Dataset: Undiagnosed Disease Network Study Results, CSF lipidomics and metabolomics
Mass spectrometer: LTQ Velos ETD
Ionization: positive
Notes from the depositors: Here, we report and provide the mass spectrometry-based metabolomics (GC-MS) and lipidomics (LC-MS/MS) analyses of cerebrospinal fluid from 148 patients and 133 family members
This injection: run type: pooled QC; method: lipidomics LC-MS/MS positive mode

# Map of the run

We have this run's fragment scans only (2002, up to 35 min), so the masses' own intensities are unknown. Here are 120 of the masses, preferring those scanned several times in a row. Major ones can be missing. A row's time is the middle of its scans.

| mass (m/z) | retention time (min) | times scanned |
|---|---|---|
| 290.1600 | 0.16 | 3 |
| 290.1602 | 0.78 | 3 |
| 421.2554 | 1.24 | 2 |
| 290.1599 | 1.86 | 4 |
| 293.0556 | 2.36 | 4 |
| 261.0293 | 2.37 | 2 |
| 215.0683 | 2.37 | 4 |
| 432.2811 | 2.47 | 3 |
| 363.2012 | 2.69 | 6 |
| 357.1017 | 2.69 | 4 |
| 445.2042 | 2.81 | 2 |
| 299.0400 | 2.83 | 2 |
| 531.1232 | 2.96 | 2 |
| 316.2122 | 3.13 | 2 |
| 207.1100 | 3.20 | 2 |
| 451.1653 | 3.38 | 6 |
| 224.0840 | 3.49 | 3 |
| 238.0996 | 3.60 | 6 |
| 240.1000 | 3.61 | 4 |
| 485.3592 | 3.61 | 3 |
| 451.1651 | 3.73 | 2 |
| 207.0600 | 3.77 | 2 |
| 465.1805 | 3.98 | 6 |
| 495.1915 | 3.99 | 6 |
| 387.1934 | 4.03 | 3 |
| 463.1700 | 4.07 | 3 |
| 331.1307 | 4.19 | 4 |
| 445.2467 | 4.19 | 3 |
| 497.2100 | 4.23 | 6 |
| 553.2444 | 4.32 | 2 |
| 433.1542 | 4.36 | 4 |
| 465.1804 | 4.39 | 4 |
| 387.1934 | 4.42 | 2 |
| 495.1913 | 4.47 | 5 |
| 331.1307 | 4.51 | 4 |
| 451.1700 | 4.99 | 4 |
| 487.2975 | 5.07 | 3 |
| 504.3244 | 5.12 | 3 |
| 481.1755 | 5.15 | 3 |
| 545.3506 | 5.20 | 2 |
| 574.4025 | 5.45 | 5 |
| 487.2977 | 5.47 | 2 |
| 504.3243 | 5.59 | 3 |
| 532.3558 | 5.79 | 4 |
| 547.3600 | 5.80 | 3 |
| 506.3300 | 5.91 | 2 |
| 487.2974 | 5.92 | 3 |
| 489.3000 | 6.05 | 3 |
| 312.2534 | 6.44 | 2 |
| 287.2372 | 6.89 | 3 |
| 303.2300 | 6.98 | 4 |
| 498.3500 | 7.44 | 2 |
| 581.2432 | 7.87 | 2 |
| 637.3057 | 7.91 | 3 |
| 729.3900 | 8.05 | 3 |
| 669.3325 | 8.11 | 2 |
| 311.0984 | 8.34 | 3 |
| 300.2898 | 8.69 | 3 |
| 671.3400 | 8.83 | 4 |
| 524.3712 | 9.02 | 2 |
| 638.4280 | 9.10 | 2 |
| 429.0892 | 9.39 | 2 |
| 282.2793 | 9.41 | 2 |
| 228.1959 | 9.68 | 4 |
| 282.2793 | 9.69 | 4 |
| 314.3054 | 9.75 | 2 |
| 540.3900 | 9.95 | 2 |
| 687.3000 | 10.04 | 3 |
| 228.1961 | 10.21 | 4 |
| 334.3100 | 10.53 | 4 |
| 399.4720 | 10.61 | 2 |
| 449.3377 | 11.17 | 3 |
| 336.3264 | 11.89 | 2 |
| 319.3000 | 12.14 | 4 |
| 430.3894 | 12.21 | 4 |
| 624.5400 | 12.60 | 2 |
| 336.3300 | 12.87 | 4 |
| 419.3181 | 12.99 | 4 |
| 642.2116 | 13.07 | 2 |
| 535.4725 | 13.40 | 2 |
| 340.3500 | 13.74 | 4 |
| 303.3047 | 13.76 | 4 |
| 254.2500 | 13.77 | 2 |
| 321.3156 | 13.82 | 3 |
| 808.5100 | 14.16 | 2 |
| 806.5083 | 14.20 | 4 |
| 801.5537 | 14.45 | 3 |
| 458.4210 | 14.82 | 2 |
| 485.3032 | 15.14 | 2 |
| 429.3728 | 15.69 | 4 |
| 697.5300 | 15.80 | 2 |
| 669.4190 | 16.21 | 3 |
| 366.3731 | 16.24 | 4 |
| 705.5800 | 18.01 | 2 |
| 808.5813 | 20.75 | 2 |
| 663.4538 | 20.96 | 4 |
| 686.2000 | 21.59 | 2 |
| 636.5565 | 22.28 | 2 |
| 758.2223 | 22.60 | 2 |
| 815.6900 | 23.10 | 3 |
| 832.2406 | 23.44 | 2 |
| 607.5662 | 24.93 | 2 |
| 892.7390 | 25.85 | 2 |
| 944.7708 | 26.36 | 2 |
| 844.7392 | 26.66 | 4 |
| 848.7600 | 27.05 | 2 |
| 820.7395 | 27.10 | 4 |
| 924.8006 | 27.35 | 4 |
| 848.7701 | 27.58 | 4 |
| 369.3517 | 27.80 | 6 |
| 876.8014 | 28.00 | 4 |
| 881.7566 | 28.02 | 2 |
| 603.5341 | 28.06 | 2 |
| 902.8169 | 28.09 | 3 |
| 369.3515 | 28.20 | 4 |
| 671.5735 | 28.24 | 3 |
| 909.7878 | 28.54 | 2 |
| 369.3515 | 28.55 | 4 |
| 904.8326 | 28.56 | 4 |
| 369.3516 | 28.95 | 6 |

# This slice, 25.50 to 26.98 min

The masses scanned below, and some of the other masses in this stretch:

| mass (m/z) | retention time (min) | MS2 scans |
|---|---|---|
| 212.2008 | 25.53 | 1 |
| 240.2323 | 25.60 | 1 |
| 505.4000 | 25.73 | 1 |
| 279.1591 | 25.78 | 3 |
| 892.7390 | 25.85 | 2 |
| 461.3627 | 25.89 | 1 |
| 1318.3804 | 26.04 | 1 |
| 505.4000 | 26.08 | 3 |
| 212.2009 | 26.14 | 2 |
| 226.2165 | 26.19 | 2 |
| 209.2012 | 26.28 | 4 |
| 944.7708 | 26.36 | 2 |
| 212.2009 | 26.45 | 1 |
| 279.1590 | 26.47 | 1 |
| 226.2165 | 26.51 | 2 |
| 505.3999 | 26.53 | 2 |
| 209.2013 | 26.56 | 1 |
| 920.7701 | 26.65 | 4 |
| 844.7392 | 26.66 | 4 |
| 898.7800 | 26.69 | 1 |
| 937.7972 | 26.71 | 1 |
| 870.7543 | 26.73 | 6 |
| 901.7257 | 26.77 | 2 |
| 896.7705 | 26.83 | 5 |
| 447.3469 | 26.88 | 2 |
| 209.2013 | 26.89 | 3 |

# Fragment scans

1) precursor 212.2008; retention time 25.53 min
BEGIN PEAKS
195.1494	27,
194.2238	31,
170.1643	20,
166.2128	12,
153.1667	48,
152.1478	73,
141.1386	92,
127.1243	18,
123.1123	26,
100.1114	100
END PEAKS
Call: Ion formula probably C13H26NO+.

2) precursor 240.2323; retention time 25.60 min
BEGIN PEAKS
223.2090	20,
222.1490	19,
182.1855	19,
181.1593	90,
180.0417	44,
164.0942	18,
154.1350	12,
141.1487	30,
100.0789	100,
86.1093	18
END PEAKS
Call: Ion formula probably C15H30NO+.

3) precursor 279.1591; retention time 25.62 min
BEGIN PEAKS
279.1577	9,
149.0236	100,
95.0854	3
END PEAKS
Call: [M+H]+ of C16H22O4; a weak lead is Dibutyl phthalate, CCCCOC(=O)c1ccccc1C(=O)OCCCC or something close to it. (p = 0.52). Class: Benzene and substituted derivatives.
Assigned peaks: 149.0236 C8H5O3+ (loss of C8H18O); 279.1577 C16H23O4+ (precursor)

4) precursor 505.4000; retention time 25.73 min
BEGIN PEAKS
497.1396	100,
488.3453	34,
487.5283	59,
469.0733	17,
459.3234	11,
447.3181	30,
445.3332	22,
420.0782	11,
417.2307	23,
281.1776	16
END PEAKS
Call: Ion formula probably C30H53N2O4+. This scan alone may not settle the call.

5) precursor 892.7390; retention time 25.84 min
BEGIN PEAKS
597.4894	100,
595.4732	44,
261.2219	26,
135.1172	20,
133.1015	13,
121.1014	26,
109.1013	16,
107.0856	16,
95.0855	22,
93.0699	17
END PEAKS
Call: triacylglycerol; TG 54:8; C57H94O6; [M+NH4]+.
Assigned peaks: 93.0699 C7H9+; 95.0855 C7H11+; 107.0856 C8H11+; 109.1013 C8H13+; 121.1014 C9H13+; 133.1015 C10H13+; 135.1172 C10H15+; 261.2219 C18H29O+; 595.4732 C39H63O4+; 597.4894 C39H65O4+

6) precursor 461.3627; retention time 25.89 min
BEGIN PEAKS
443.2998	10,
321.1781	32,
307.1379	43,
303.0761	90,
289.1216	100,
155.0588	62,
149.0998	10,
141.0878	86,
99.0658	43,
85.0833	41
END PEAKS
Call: Ion formula probably C29H49O4+. This scan alone may not settle the call. Some main peaks are unassigned, so the spectrum may be mixed.

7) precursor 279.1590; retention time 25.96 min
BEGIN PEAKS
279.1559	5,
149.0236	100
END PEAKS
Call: Likely formula C16H22O4 ([M+H]+, ion C16H23O4+). (p = 0.95). Class: Benzene and substituted derivatives.
Assigned peaks: 149.0236 C8H5O3+ (loss of C8H18O)

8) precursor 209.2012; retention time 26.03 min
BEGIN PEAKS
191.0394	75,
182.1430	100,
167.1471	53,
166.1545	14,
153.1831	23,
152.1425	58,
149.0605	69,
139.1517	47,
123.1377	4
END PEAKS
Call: Ion formula C13H25N2+; adduct and structure open. This scan alone may not settle the call.

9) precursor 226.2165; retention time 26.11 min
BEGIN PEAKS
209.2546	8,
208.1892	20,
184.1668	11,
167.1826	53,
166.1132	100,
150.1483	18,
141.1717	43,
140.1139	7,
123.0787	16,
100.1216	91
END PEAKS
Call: Ion formula probably C14H28NO+. This scan alone may not settle the call.

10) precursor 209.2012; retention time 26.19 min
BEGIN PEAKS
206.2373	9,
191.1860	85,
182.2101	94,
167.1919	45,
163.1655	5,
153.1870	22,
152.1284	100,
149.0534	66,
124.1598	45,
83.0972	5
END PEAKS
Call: Ion formula C13H25N2+; adduct and structure open. This scan alone may not settle the call.

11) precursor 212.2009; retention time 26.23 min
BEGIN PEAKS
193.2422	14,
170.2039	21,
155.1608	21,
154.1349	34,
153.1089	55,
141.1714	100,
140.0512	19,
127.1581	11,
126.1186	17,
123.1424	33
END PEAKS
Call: Ion formula probably C13H26NO+.

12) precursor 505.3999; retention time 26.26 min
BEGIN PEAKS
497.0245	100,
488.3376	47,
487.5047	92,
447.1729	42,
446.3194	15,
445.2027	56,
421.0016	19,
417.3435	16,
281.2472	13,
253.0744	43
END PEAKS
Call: Reads as siloxane background ion. This scan alone may not settle the call. (p = 0.93)

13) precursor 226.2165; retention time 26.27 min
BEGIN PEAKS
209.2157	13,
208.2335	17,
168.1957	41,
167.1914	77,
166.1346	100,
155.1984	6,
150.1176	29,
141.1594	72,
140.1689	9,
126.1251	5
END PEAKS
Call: Ion formula probably C14H28NO+. This scan alone may not settle the call.

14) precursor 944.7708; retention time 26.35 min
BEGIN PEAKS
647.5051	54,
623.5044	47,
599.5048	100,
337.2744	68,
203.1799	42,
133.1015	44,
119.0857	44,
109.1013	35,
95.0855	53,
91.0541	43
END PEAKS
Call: Level 3: TG 58:10 | C61H98O6 | [M+NH4]+.
Assigned peaks: 91.0541 C7H7+; 95.0855 C7H11+; 109.1013 C8H13+; 119.0857 C9H11+; 133.1015 C10H13+; 203.1799 C15H23+; 337.2744 C21H37O3+; 599.5048 C39H67O4+; 623.5044 C41H67O4+; 647.5051 C43H67O4+

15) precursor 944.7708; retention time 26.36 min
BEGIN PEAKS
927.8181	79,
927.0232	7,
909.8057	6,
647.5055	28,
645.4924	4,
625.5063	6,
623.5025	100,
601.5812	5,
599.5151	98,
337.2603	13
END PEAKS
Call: Ion formula C61H102NO6+; adduct and structure open. (p = 1.00).
Assigned peaks: 337.2603 C17H37O6+; 623.5025 C41H67O4+; 647.5055 C43H67O4+

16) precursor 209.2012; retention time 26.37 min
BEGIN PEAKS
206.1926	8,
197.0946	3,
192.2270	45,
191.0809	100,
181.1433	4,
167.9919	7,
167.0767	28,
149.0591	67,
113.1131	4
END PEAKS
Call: Ion formula C13H25N2+; adduct and structure open. This scan alone may not settle the call.

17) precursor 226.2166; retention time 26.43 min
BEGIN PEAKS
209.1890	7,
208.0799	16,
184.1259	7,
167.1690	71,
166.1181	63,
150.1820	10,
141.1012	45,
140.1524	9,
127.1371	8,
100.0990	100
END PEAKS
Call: Ion formula probably C14H28NO+. This scan alone may not settle the call.

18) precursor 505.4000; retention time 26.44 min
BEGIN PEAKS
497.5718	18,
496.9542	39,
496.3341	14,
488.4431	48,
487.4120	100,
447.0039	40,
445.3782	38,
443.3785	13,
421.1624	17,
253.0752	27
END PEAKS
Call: Ion formula probably C30H53N2O4+. This scan alone may not settle the call.

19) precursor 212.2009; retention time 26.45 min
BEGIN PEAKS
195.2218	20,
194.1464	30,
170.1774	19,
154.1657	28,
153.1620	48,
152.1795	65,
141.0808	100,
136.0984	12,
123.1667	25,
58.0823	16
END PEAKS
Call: Ion formula probably C13H26NO+. This scan alone may not settle the call.

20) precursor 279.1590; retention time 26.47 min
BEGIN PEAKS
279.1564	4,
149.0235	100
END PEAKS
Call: Likely formula C16H22O4 ([M+H]+, ion C16H23O4+). (p = 0.77). Class: Benzene and substituted derivatives.
Candidates for C16H22O4 [M+H]+, with the chance of each: Dibutyl phthalate, CCCCOC(=O)c1ccccc1C(=O)OCCCC 0.27; Octyl hydrogen phthalate, CCCCCCCCOC(=O)c1ccccc1C(=O)O 0.06; Diisobutyl phthalate, CC(C)COC(=O)c1ccccc1C(=O)OCC(C)C 0.06; none of these 0.61
Assigned peaks: 149.0235 C8H5O3+ (loss of C8H18O); 279.1564 C16H23O4+ (precursor)

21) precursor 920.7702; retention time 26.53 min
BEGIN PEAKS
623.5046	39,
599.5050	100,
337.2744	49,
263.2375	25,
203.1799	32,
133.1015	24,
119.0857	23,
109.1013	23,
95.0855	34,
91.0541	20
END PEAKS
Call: Lipid: TG 56:8 (C59H98O6, [M+NH4]+). Only the total of carbons and double bonds is known.
Assigned peaks: 91.0541 C7H7+; 95.0855 C7H11+; 109.1013 C8H13+; 119.0857 C9H11+; 133.1015 C10H13+; 203.1799 C15H23+; 263.2375 C18H31O+; 337.2744 C21H37O3+; 599.5050 C39H67O4+; 623.5046 C41H67O4+

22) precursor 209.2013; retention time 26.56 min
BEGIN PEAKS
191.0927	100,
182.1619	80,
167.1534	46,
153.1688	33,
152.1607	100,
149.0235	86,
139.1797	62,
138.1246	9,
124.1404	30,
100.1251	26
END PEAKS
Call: Ion formula C13H25N2+; adduct and structure open. This scan alone may not settle the call.

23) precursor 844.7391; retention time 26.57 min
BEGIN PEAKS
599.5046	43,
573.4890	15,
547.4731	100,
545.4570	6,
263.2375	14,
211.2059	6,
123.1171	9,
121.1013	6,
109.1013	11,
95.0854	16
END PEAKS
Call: Lipid: TG 50:4 (C53H94O6, [M+NH4]+).
Assigned peaks: 95.0854 C7H11+; 109.1013 C8H13+; 121.1013 C9H13+; 123.1171 C9H15+; 211.2059 C14H27O+; 263.2375 C18H31O+; 545.4570 C35H61O4+; 547.4731 C35H63O4+; 573.4890 C37H65O4+; 599.5046 C39H67O4+

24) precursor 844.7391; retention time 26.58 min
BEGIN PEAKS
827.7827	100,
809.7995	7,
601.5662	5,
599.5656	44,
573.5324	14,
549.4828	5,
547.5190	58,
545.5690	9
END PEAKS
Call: Ion formula C53H98NO6+; adduct and structure open. This scan alone may not settle the call.

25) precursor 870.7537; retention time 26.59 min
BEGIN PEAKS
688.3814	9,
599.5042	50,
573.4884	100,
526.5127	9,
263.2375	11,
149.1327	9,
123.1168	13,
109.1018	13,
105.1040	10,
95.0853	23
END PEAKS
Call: triacylglycerol; TG 52:5; C55H96O6; [M+NH4]+.
Assigned peaks: 95.0853 C7H11+; 109.1018 C8H13+; 123.1168 C9H15+; 149.1327 C11H17+; 263.2375 C18H31O+; 573.4884 C37H65O4+; 599.5042 C39H67O4+

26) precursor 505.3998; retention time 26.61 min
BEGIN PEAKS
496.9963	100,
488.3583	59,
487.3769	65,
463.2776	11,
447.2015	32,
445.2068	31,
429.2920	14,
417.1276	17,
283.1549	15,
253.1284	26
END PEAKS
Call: Ion formula probably C30H53N2O4+. This scan alone may not settle the call.

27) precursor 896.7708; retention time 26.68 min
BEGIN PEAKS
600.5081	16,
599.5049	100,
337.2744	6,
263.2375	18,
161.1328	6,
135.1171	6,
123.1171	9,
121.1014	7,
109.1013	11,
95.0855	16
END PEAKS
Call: Lipid: TG 54:6 (C57H98O6, [M+NH4]+). Sum composition; the individual chains are not resolved.
Assigned peaks: 95.0855 C7H11+; 109.1013 C8H13+; 121.1014 C9H13+; 123.1171 C9H15+; 135.1171 C10H15+; 161.1328 C12H17+; 263.2375 C18H31O+; 337.2744 C21H37O3+; 599.5049 C39H67O4+

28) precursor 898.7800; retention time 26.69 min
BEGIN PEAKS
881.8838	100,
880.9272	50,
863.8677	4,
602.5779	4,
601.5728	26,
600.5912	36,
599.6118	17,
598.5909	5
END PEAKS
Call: Ion formula probably C57H102NO6+. What was isolated is the M+2 isotope of that ion.

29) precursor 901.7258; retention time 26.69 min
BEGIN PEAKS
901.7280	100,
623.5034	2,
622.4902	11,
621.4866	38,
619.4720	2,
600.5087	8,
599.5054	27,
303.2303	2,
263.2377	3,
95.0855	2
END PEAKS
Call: Appears at about the same time as scan 27, and together they fit one molecule, C57H98O6, as [M+NH4]+ there and [M+Na]+ here. That would make the ion C57H98NaO6+.
Assigned peaks: 95.0855 C7H11+; 263.2377 C18H31O+; 303.2303 C18H32NaO2+; 599.5054 C39H67O4+; 901.7280 C57H98NaO6+ (precursor)

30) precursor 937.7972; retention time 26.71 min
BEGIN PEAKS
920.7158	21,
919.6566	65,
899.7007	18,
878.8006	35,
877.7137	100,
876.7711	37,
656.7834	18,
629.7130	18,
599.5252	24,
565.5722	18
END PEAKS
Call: Ion formula probably C59H105N2O6+. Another ion of the same compound would help confirm this.

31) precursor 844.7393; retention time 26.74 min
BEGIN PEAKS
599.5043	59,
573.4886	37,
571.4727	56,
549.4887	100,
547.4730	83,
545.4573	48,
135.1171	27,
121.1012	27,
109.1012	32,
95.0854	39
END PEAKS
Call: Level 3: TG 50:4 | C53H94O6 | [M+NH4]+.
Assigned peaks: 95.0854 C7H11+; 109.1012 C8H13+; 121.1012 C9H13+; 135.1171 C10H15+; 545.4573 C35H61O4+; 547.4730 C35H63O4+; 549.4887 C35H65O4+; 571.4727 C37H63O4+; 573.4886 C37H65O4+; 599.5043 C39H67O4+

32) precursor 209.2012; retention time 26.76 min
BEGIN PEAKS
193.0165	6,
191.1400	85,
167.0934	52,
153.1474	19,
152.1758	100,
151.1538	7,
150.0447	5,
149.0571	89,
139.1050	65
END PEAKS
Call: Ion formula C13H25N2+; adduct and structure open. This scan alone may not settle the call.

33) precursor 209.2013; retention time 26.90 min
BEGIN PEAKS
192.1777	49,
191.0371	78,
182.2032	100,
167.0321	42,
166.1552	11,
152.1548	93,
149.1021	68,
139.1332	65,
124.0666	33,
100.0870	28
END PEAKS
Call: Ion formula C13H25N2+; adduct and structure open. This scan alone may not settle the call.

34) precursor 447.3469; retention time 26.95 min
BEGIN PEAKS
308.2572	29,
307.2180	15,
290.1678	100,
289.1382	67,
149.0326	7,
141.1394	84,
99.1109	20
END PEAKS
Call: Ion formula probably C28H47O4+. This scan alone may not settle the call. Some main peaks are unassigned, so the spectrum may be mixed.

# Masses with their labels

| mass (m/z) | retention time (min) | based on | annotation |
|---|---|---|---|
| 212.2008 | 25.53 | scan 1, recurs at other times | tentatively C13H26NO+ (perhaps background, or a peak's tail) |
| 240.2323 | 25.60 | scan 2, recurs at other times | tentatively C15H30NO+ (perhaps background, or a peak's tail) |
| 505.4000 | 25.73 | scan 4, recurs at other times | tentatively C30H53N2O4+ (perhaps background, or a peak's tail) |
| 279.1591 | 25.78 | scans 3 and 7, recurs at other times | tentatively Dibutyl phthalate or an isomer, C16H22O4 [M+H]+, usually a lab contaminant (perhaps background, or a peak's tail) |
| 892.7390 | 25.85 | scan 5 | TG 54:8, C57H94O6 [M+NH4]+ |
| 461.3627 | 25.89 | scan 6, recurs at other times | tentatively C29H49O4+ (the spectrum may be mixed) (perhaps background, or a peak's tail) |
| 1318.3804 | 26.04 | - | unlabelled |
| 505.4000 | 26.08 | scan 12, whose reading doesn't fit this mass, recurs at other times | unlabelled (perhaps background, or a peak's tail) |
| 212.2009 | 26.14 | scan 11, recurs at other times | tentatively C13H26NO+ (perhaps background, or a peak's tail) |
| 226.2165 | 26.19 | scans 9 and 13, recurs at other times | tentatively C14H28NO+ (perhaps background, or a peak's tail) |
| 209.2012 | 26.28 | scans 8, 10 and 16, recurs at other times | probably C13H25N2+ (perhaps background, or a peak's tail) |
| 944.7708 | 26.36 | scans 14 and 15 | TG 58:10, C61H98O6 [M+NH4]+ |
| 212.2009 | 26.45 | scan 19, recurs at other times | tentatively C13H26NO+ (perhaps background, or a peak's tail) |
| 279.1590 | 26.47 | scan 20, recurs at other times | probably C16H22O4 [M+H]+ (perhaps background, or a peak's tail) |
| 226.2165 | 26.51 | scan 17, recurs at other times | tentatively C14H28NO+ (perhaps background, or a peak's tail) |
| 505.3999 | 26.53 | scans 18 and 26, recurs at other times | tentatively C30H53N2O4+ (perhaps background, or a peak's tail) |
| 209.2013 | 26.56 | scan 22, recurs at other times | probably C13H25N2+ (perhaps background, or a peak's tail) |
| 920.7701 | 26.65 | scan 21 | TG 56:8, C59H98O6 [M+NH4]+ |
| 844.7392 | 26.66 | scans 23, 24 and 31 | TG 50:4, C53H94O6 [M+NH4]+ |
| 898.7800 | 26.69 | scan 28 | perhaps an isotope peak of C57H102NO6+ |
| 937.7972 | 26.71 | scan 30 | tentatively C59H105N2O6+ |
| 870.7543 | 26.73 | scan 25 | TG 52:5, C55H96O6 [M+NH4]+ |
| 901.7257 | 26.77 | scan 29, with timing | probably [M+Na]+ of the molecule that gives 896.7705 (TG 54:6) |
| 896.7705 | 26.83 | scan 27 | TG 54:6, C57H98O6 [M+NH4]+ |
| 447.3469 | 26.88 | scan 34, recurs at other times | tentatively C28H47O4+ (the spectrum may be mixed) (perhaps background, or a peak's tail) |
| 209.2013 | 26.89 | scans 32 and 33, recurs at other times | probably C13H25N2+ (perhaps background, or a peak's tail) |

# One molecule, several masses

- At 26.83 min, 2 masses probably come from one molecule, TG 54:6 (C57H98O6): 896.7705 [M+NH4]+ and 901.7257 [M+Na]+.